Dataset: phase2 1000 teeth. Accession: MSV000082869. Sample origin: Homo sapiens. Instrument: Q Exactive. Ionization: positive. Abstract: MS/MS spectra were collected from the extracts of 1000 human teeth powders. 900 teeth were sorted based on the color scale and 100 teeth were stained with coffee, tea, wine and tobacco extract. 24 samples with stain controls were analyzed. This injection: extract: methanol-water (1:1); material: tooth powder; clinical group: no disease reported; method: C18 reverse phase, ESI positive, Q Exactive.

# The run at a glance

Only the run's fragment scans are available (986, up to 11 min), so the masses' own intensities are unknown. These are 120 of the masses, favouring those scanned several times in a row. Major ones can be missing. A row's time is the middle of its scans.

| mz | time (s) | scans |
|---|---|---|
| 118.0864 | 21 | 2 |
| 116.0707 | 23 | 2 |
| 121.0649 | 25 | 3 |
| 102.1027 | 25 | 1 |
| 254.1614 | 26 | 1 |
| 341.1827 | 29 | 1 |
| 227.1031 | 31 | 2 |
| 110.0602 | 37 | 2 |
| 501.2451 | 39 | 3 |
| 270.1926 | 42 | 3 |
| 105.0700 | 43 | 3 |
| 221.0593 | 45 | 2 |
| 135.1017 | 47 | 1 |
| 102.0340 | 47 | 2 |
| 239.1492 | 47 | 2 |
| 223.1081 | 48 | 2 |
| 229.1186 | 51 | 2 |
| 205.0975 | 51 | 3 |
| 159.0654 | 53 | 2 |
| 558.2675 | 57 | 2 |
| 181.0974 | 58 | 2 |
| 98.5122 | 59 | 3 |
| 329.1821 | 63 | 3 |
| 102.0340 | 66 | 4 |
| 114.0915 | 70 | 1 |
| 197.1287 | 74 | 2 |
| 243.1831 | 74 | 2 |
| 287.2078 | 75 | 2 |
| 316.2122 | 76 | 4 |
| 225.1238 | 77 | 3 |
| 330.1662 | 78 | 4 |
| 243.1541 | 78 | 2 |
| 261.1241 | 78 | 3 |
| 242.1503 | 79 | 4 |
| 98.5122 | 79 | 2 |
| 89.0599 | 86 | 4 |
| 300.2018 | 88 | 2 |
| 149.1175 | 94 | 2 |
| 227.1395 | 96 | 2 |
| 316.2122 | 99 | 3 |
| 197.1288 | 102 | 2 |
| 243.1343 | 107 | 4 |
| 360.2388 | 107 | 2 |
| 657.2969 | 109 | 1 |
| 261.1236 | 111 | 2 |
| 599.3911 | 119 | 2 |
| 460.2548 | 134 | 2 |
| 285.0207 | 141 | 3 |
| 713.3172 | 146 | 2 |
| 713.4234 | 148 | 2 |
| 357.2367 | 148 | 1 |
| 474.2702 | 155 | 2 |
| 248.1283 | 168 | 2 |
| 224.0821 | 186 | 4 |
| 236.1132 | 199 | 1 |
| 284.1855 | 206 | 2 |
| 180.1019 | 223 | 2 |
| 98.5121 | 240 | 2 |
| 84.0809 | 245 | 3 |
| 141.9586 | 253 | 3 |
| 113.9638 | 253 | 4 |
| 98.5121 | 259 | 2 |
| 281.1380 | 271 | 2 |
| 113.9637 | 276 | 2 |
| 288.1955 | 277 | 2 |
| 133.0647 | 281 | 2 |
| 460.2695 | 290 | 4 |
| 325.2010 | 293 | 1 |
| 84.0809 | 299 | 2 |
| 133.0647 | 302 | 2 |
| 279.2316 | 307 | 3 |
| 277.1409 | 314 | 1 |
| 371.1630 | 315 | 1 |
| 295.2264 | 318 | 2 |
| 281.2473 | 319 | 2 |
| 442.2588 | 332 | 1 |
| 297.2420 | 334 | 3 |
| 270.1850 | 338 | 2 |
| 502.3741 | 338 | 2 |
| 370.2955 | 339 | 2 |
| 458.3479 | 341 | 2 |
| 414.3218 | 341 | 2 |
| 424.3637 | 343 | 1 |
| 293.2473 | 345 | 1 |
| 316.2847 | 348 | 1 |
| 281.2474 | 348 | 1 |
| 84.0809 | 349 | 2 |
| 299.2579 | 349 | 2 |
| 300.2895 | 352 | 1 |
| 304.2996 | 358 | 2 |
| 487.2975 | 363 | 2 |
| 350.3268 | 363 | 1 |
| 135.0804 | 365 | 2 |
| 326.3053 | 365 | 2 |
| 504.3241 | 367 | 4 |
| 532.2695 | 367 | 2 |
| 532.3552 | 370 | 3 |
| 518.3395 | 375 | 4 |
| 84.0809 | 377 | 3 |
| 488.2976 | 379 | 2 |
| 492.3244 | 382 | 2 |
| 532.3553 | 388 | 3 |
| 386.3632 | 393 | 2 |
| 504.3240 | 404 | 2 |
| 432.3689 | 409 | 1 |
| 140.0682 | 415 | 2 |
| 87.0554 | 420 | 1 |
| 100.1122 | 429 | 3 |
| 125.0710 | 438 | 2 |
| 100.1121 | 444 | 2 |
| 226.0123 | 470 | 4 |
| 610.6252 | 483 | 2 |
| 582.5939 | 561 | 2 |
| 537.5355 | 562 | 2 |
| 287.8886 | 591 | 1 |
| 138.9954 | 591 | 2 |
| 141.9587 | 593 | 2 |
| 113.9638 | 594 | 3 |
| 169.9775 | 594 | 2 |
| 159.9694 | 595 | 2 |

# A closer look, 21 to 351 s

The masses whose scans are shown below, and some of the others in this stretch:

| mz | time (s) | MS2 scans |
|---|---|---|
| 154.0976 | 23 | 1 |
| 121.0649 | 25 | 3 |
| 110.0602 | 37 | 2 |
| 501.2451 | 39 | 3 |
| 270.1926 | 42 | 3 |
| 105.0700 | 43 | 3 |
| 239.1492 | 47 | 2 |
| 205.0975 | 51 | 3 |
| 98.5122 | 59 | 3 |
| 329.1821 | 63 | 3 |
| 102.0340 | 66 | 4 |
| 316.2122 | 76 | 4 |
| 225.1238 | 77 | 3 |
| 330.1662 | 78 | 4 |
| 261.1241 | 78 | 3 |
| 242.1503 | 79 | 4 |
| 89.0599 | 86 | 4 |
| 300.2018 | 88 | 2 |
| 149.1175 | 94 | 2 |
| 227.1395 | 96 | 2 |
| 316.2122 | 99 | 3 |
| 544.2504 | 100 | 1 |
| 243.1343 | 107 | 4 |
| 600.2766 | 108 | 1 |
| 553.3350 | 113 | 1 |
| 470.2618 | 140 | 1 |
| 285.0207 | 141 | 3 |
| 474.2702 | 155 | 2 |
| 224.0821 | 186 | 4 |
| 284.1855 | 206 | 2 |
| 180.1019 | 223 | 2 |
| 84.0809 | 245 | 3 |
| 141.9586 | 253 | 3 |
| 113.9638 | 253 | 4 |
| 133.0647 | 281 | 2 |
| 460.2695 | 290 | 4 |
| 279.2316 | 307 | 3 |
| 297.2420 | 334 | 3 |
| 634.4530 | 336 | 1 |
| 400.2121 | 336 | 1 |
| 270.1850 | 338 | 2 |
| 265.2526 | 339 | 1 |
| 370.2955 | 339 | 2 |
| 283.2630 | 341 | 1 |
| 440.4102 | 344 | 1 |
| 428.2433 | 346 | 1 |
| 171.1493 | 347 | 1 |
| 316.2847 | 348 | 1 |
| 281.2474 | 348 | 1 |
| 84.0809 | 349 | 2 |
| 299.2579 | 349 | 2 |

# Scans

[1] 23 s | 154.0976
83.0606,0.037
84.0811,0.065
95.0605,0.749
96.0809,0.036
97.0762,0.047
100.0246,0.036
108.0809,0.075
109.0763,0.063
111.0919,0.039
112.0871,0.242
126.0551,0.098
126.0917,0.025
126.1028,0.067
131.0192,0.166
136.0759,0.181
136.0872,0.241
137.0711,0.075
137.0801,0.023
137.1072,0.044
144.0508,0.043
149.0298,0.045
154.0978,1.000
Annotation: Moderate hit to N-Acetylhistamine, CC(=O)NCCc1c[nH]cn1; C7H11N3O as [M+H]+. The formula is firmer than the structure.
Annotated peaks: 154.0978 C7H12N3O+ precursor; 137.0711 C7H9N2O+ (loss of NH3); 136.0872 C7H10N3+ (loss of H2O); 112.0871 C5H10N3+ (loss of C2H2O); 109.0763 C6H9N2+ (loss of CH3NO); 95.0605 C5H7N2+ (loss of C2H5NO); 83.0606 C4H7N2+ (loss of C3H5NO)

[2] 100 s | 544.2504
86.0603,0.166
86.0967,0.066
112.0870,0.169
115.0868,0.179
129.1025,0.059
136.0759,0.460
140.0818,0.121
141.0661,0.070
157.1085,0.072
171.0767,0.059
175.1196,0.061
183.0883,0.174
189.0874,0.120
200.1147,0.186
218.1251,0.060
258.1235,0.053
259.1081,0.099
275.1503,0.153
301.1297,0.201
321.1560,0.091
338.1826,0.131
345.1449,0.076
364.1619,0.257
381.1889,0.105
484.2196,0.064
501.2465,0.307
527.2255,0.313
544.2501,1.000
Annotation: Likely formula C25H33N7O7 ([M+H]+, ion C25H34N7O7+).
Ranked candidates for C25H33N7O7 [M+H]+: 0.15 N=C(N)NCCCC(NC(N)=O)C(=O)NC(Cc1ccc(O)cc1)C(=O)NC(Cc1ccc(O)cc1)C(=O)O (in silico); 0.85 none of these
Annotated peaks: 544.2501 C25H34N7O7+ precursor; 527.2255 C25H31N6O7+ (loss of NH3); 501.2465 C24H33N6O6+ (loss of HNCO); 484.2196 C24H30N5O6+ (loss of CH4N2O); 381.1889 C16H25N6O5+; 364.1619 C16H22N5O5+; 345.1449 C18H21N2O5+; 338.1826 C15H24N5O4+; 321.1560 C15H21N4O4+; 259.1081 C14H15N2O3+; 258.1235 C14H16N3O2+; 218.1251 C7H16N5O3+; 200.1147 C7H14N5O2+; 189.0874 C7H13N2O4+; 183.0883 C7H11N4O2+; 175.1196 C6H15N4O2+; 171.0767 C7H11N2O3+; 157.1085 C6H13N4O+; 141.0661 C6H9N2O2+; 140.0818 C6H10N3O+; 136.0759 C8H10NO+; 129.1025 C6H13N2O+; 115.0868 C5H11N2O+; 112.0870 C5H10N3+; 86.0967 C5H12N+; 86.0603 C4H8NO+

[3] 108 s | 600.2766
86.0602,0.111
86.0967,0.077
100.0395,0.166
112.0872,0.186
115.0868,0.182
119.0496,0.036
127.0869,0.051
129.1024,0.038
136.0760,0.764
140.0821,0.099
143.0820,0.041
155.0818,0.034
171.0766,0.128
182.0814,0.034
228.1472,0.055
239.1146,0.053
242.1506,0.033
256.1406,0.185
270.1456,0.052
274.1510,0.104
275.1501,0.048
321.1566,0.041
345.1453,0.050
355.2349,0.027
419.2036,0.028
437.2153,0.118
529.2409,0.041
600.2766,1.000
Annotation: Likely formula C28H37N7O8 ([M+H]+, ion C28H38N7O8+).
Ranked candidates for C28H37N7O8 [M+H]+: 0.17 CC(=O)NCC(=O)NC(CCCNC(=N)N)C(=O)NC(Cc1ccc(O)cc1)C(=O)NC(Cc1ccc(O)cc1)C(=O)O (in silico); 0.83 none of these
Annotated peaks: 600.2766 C28H38N7O8+ precursor; 529.2409 C25H33N6O7+ (loss of C3H5NO); 274.1510 C10H20N5O4+; 242.1506 C11H20N3O3+; 239.1146 C10H15N4O3+; 182.0814 C9H12NO3+; 171.0766 C7H11N2O3+; 155.0818 C7H11N2O2+; 143.0820 C6H11N2O2+; 140.0821 C6H10N3O+; 136.0760 C8H10NO+; 129.1024 C6H13N2O+; 127.0869 C6H11N2O+; 119.0496 C8H7O+; 115.0868 C5H11N2O+; 112.0872 C5H10N3+; 100.0395 C4H6NO2+; 86.0967 C5H12N+; 86.0602 C4H8NO+

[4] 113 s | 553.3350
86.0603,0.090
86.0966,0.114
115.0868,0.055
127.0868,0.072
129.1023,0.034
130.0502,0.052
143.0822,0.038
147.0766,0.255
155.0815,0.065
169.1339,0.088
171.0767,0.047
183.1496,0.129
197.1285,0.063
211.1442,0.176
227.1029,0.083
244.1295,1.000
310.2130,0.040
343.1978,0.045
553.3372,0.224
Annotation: Likely formula C26H44N6O7 ([M+H]+, ion C26H45N6O7+).
Ranked candidates for C26H44N6O7 [M+H]+: 0.54 CC(C)CC(N)C(=O)N1CCCC1C(=O)NC(C(=O)N1CCCC1C(=O)NC(CCC(N)=O)C(=O)O)C(C)C; 0.46 none of these
Annotated peaks: 553.3372 C26H45N6O7+ precursor; 343.1978 C15H27N4O5+; 244.1295 C10H18N3O4+; 227.1029 C10H15N2O4+; 211.1442 C11H19N2O2+; 197.1285 C10H17N2O2+; 183.1496 C10H19N2O+; 171.0767 C7H11N2O3+; 169.1339 C9H17N2O+; 155.0815 C7H11N2O2+; 147.0766 C5H11N2O3+; 130.0502 C5H8NO3+; 127.0868 C6H11N2O+; 115.0868 C5H11N2O+; 86.0966 C5H12N+; 86.0603 C4H8NO+

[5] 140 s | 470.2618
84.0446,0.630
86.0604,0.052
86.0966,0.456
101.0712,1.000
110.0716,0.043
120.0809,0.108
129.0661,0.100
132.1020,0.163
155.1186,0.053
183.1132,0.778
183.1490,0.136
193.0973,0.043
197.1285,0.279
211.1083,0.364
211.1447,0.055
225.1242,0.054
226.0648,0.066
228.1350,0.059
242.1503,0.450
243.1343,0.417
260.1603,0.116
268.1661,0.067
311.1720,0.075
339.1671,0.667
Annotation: Likely formula C21H35N5O7 ([M+H]+, ion C21H36N5O7+). Class: Polypeptides.
Annotated peaks: 339.1671 C15H23N4O5+; 311.1720 C14H23N4O4+; 268.1661 C13H22N3O3+; 260.1603 C11H22N3O4+; 243.1343 C11H19N2O4+; 242.1503 C11H20N3O3+; 228.1350 C10H18N3O3+; 225.1242 C11H17N2O3+; 211.1447 C11H19N2O2+; 211.1083 C10H15N2O3+; 197.1285 C10H17N2O2+; 193.0973 C10H13N2O2+; 183.1490 C10H19N2O+; 183.1132 C9H15N2O2+; 155.1186 C8H15N2O+; 132.1020 C6H14NO2+; 129.0661 C5H9N2O2+; 120.0809 C8H10N+; 110.0716 C5H8N3+; 101.0712 C4H9N2O+; 86.0966 C5H12N+; 86.0604 C4H8NO+; 84.0446 C4H6NO+

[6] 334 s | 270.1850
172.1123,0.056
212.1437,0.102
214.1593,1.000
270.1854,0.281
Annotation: Likely formula C18H23NO ([M+H]+, ion C18H24NO+). Class: Indoles and derivatives.
Annotated peaks: 270.1854 C18H24NO+ precursor; 214.1593 C15H20N+ (loss of C3H4O); 212.1437 C15H18N+ (loss of C3H6O); 172.1123 C12H14N+ (loss of C6H10O)

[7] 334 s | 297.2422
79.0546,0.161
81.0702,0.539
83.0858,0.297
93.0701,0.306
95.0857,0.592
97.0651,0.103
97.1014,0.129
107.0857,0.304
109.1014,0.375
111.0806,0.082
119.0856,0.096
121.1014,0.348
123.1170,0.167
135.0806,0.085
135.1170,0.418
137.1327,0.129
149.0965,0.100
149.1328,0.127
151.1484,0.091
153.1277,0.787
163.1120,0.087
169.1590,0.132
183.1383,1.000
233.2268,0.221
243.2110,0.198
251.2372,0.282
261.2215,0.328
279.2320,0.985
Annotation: Ion formula C18H33O3+; adduct and structure open.
Annotated peaks: 279.2320 C18H31O2+ (loss of H2O); 261.2215 C18H29O+ (loss of 2 H2O); 251.2372 C17H31O+ (loss of CH2O2); 243.2110 C18H27+ (loss of 3 H2O); 233.2268 C17H29+ (loss of CH2O2 + H2O); 183.1383 C11H19O2+; 169.1590 C11H21O+; 163.1120 C11H15O+; 153.1277 C10H17O+; 151.1484 C11H19+; 149.1328 C11H17+; 149.0965 C10H13O+; 137.1327 C10H17+; 135.1170 C10H15+; 135.0806 C9H11O+; 123.1170 C9H15+; 121.1014 C9H13+; 119.0856 C9H11+; 111.0806 C7H11O+; 109.1014 C8H13+; 107.0857 C8H11+; 97.1014 C7H13+; 97.0651 C6H9O+; 95.0857 C7H11+; 93.0701 C7H9+; 83.0858 C6H11+; 81.0702 C6H9+; 79.0546 C6H7+

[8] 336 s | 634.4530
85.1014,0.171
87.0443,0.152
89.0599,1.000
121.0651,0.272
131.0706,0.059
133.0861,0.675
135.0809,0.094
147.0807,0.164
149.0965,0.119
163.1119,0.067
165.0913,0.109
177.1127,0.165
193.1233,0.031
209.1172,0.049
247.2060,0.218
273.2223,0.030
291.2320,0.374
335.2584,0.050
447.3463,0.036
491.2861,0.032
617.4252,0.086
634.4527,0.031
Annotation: [M+NH4]+ of Nonoxynol-9 (C33H60O10); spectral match. CCCCCCCCCc1ccc(OCCOCCOCCOCCOCCOCCOCCOCCOCCO)cc1.
Annotated peaks: 634.4527 C33H64NO10+ precursor; 617.4252 C33H61O10+ (loss of NH3); 491.2861 C24H43O10+ (piece *c1ccc(OCCOCCOCCOCCOCCOCCOCCOCCOCCO)cc1); 335.2584 C21H35O3+ (piece *CCOCCOCCOc1ccc(CCCCCCCCC)cc1); 291.2320 C19H31O2+ (piece *CCOCCOc1ccc(CCCCCCCCC)cc1); 273.2223 C19H29O+; 247.2060 C17H27O+ (piece *CCOc1ccc(CCCCCCCCC)cc1); 209.1172 C12H17O3+; 193.1233 C12H17O2+; 177.1127 C8H17O4+ (piece *CCOCCOCCOCCO); 165.0913 C10H13O2+; 163.1119 C11H15O+; 149.0965 C10H13O+; 147.0807 C10H11O+; 135.0809 C9H11O+; 133.0861 C6H13O3+ (piece *CCOCCOCCO); 131.0706 C6H11O3+; 121.0651 C8H9O+; 89.0599 C4H9O2+ (piece *CCOCCO); 87.0443 C4H7O2+; 85.1014 C6H13+ (piece *CCCCCC)

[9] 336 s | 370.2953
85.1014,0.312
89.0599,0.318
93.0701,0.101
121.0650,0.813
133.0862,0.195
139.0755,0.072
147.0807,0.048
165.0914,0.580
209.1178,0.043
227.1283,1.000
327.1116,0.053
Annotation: Likely formula C21H36O4 ([M+NH4]+, ion C21H40NO4+).
Ranked candidates for C21H36O4 [M+NH4]+: 0.29 CCCCCCC(C)(C)c1ccc(OCCOCCOCCO)cc1; 0.71 none of these
Annotated peaks: 227.1283 C12H19O4+; 165.0914 C10H13O2+; 147.0807 C10H11O+; 139.0755 C8H11O2+; 121.0650 C8H9O+; 93.0701 C7H9+; 85.1014 C6H13+

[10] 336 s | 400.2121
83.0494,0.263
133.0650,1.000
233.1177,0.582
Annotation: Likely formula C23H26O5 ([M+NH4]+, ion C23H30NO5+).
Annotated peaks: 233.1177 C14H17O3+; 133.0650 C9H9O+; 83.0494 C5H7O+

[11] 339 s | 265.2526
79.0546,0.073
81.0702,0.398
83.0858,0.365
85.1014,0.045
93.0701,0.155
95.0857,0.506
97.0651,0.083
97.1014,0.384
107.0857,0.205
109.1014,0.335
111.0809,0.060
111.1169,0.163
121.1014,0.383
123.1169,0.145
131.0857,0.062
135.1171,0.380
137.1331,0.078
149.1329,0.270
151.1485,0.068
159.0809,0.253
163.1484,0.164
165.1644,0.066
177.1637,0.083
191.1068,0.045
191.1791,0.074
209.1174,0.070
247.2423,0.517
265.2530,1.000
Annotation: Ion formula C18H33O+; adduct and structure open. Class: Fatty Acyls.
Annotated peaks: 265.2530 C18H33O+ precursor; 247.2423 C18H31+ (loss of H2O); 191.1791 C14H23+ (loss of C4H10O); 177.1637 C13H21+ (loss of C5H12O); 165.1644 C12H21+; 163.1484 C12H19+; 151.1485 C11H19+; 149.1329 C11H17+; 137.1331 C10H17+; 135.1171 C10H15+; 123.1169 C9H15+; 121.1014 C9H13+; 111.1169 C8H15+; 111.0809 C7H11O+; 109.1014 C8H13+; 107.0857 C8H11+; 97.1014 C7H13+; 97.0651 C6H9O+; 95.0857 C7H11+; 93.0701 C7H9+; 85.1014 C6H13+; 83.0858 C6H11+; 81.0702 C6H9+; 79.0546 C6H7+

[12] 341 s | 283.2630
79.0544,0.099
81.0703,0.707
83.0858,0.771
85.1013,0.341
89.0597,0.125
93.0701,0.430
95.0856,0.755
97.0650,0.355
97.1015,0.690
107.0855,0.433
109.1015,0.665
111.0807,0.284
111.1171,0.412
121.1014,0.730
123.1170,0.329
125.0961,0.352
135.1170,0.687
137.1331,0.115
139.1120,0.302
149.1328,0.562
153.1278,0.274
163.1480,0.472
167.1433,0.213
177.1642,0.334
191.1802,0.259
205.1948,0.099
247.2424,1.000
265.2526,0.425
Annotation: Ion formula C18H35O2+; adduct and structure open.
Annotated peaks: 265.2526 C18H33O+ (loss of H2O); 247.2424 C18H31+ (loss of 2 H2O); 205.1948 C15H25+; 167.1433 C11H19O+; 153.1278 C10H17O+; 149.1328 C11H17+; 139.1120 C9H15O+; 137.1331 C10H17+; 135.1170 C10H15+; 125.0961 C8H13O+; 123.1170 C9H15+; 121.1014 C9H13+; 111.1171 C8H15+; 111.0807 C7H11O+; 109.1015 C8H13+; 107.0855 C8H11+; 97.1015 C7H13+; 97.0650 C6H9O+; 95.0856 C7H11+; 93.0701 C7H9+; 85.1013 C6H13+; 83.0858 C6H11+; 81.0703 C6H9+; 79.0544 C6H7+

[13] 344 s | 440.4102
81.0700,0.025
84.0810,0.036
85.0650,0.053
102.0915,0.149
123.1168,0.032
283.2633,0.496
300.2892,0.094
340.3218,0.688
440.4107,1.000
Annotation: Likely formula C27H53NO3 ([M+H]+, ion C27H54NO3+).
Ranked candidates for C27H53NO3 [M+H]+: 0.20 CCCCCCCCCCCCCCCC(=O)OCCN1C(C)(C)CC(O)CC1(C)C (in silico); 0.80 none of these
Annotated peaks: 440.4107 C27H54NO3+ precursor; 340.3218 C21H42NO2+; 300.2892 C18H38NO2+; 283.2633 C18H35O2+; 123.1168 C9H15+; 102.0915 C5H12NO+; 85.0650 C5H9O+; 84.0810 C5H10N+

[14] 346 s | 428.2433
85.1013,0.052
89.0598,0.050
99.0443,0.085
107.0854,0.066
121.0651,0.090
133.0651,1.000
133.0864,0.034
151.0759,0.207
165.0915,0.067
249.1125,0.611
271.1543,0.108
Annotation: Best ion formula, uncertain: C25H34NO5+.
Annotated peaks: 271.1543 C14H23O5+; 249.1125 C14H17O4+; 165.0915 C10H13O2+; 151.0759 C9H11O2+; 133.0651 C9H9O+; 121.0651 C8H9O+; 107.0854 C8H11+; 99.0443 C5H7O2+; 85.1013 C6H13+

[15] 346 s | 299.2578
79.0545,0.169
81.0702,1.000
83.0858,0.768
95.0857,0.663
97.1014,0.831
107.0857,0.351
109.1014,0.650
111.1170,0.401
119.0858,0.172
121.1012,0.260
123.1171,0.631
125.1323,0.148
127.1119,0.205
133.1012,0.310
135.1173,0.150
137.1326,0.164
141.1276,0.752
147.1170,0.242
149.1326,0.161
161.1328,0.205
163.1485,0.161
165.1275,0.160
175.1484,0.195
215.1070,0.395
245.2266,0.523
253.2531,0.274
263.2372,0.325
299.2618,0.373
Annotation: Ion formula C18H35O3+; adduct and structure open.
Annotated peaks: 299.2618 C18H35O3+ precursor; 263.2372 C18H31O+ (loss of 2 H2O); 253.2531 C17H33O+ (loss of CH2O2); 245.2266 C18H29+ (loss of 3 H2O); 163.1485 C12H19+; 161.1328 C12H17+; 149.1326 C11H17+; 147.1170 C11H15+; 141.1276 C9H17O+; 137.1326 C10H17+; 135.1173 C10H15+; 133.1012 C10H13+; 127.1119 C8H15O+; 125.1323 C9H17+; 123.1171 C9H15+; 121.1012 C9H13+; 119.0858 C9H11+; 111.1170 C8H15+; 109.1014 C8H13+; 107.0857 C8H11+; 97.1014 C7H13+; 95.0857 C7H11+; 83.0858 C6H11+; 81.0702 C6H9+; 79.0545 C6H7+

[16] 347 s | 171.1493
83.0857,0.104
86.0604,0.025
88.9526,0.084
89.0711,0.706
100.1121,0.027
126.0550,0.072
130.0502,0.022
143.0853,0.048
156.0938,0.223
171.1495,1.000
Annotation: Likely formula C9H18N2O ([M+H]+, ion C9H19N2O+).
Ranked candidates for C9H18N2O [M+H]+: 0.10 2-amino-N-cyclohexylpropanamide, CC(N)C(=O)NC1CCCCC1; 0.90 none of these
Annotated peaks: 171.1495 C9H19N2O+ precursor; 89.0711 C3H9N2O+ (loss of C6H10); 83.0857 C6H11+ (loss of C3H8N2O)

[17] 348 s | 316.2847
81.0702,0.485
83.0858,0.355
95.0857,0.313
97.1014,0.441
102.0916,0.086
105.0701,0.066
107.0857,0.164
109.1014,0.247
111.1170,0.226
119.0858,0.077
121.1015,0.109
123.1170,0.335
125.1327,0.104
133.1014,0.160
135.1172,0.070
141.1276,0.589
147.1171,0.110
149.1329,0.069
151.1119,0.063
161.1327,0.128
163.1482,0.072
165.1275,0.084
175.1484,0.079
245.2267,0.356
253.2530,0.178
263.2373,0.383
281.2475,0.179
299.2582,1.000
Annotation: Ion formula C18H38NO3+; adduct and structure open. Class: Fatty Acyls.
Annotated peaks: 299.2582 C18H35O3+ (loss of NH3); 281.2475 C18H33O2+ (loss of H2O + NH3); 263.2373 C18H31O+ (loss of 2 H2O + NH3); 253.2530 C17H33O+ (loss of CH5NO2); 245.2267 C18H29+; 165.1275 C11H17O+; 163.1482 C12H19+; 161.1327 C12H17+; 151.1119 C10H15O+; 149.1329 C11H17+; 147.1171 C11H15+; 141.1276 C9H17O+; 135.1172 C10H15+; 133.1014 C10H13+; 125.1327 C9H17+; 123.1170 C9H15+; 121.1015 C9H13+; 119.0858 C9H11+; 111.1170 C8H15+; 109.1014 C8H13+; 107.0857 C8H11+; 105.0701 C8H9+; 97.1014 C7H13+; 95.0857 C7H11+; 83.0858 C6H11+; 81.0702 C6H9+

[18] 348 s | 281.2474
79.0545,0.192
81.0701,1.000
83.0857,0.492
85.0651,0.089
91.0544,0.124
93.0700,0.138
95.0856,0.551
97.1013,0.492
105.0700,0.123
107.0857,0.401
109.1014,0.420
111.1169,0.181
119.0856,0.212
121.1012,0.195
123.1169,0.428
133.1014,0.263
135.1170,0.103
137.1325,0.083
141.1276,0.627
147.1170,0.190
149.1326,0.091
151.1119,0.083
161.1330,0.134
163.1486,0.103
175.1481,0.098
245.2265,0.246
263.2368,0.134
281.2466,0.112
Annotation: Ion formula C18H33O2+; adduct and structure open.
Annotated peaks: 281.2466 C18H33O2+ precursor; 263.2368 C18H31O+ (loss of H2O); 245.2265 C18H29+ (loss of 2 H2O); 163.1486 C12H19+; 151.1119 C10H15O+; 149.1326 C11H17+; 147.1170 C11H15+; 141.1276 C9H17O+; 137.1325 C10H17+; 135.1170 C10H15+; 133.1014 C10H13+; 123.1169 C9H15+; 121.1012 C9H13+; 119.0856 C9H11+; 111.1169 C8H15+; 109.1014 C8H13+; 107.0857 C8H11+; 105.0700 C8H9+; 97.1013 C7H13+; 95.0856 C7H11+; 93.0700 C7H9+; 91.0544 C7H7+; 85.0651 C5H9O+; 83.0857 C6H11+; 81.0701 C6H9+; 79.0545 C6H7+

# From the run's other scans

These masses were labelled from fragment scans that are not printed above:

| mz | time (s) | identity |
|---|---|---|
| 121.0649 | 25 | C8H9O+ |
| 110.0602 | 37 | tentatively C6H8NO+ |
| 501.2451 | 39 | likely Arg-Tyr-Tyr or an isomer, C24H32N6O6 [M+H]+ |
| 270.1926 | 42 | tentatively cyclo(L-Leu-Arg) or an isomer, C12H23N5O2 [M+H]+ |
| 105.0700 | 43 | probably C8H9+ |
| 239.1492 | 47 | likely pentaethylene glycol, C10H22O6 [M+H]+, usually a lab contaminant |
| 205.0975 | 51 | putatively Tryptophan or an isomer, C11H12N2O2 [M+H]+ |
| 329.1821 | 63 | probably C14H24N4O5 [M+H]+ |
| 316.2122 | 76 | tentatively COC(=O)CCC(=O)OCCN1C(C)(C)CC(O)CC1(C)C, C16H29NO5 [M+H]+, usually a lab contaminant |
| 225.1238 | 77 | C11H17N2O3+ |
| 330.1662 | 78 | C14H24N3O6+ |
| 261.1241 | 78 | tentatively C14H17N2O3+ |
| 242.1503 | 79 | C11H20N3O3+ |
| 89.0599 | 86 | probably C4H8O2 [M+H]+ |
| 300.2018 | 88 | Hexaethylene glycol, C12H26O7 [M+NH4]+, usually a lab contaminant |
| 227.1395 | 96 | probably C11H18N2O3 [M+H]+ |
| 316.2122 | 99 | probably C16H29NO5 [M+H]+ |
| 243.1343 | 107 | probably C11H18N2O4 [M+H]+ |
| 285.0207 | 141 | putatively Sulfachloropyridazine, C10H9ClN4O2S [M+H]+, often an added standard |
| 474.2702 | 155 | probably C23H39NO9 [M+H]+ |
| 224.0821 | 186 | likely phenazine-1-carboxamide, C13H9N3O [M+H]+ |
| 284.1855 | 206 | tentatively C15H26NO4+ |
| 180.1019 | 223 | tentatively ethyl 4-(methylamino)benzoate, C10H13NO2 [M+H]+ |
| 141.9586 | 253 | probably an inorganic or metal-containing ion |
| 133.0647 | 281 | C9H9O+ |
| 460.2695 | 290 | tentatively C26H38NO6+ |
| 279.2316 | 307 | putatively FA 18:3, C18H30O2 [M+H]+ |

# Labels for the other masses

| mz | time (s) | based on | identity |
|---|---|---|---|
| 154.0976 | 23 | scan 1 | tentatively N-Acetylhistamine or an isomer, C7H11N3O [M+H]+ |
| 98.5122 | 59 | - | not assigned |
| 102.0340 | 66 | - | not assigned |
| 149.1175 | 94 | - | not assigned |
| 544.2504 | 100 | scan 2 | probably C25H33N7O7 [M+H]+ |
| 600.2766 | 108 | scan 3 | probably C28H37N7O8 [M+H]+ |
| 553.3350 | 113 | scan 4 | probably C26H44N6O7 [M+H]+ |
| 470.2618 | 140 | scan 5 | probably C21H35N5O7 [M+H]+ |
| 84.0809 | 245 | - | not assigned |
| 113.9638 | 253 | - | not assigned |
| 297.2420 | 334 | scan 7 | C18H33O3+ |
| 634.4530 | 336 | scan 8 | putatively Nonoxynol-9, C33H60O10 [M+NH4]+, usually a lab contaminant |
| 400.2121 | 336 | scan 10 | probably C23H26O5 [M+NH4]+ |
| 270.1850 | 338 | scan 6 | probably C18H23NO [M+H]+ |
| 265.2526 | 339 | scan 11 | C18H33O+ |
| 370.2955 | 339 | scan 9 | probably C21H36O4 [M+NH4]+, in a PEG-type series, so probably a contaminant |
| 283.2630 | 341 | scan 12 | C18H35O2+ |
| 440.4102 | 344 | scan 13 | probably C27H53NO3 [M+H]+ |
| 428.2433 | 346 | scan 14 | tentatively C25H34NO5+ |
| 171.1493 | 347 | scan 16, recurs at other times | probably C9H18N2O [M+H]+ (perhaps background, or a peak's tail) |
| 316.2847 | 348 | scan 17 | C18H38NO3+ |
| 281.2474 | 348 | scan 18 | C18H33O2+ |
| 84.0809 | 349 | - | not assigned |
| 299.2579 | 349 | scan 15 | C18H35O3+ |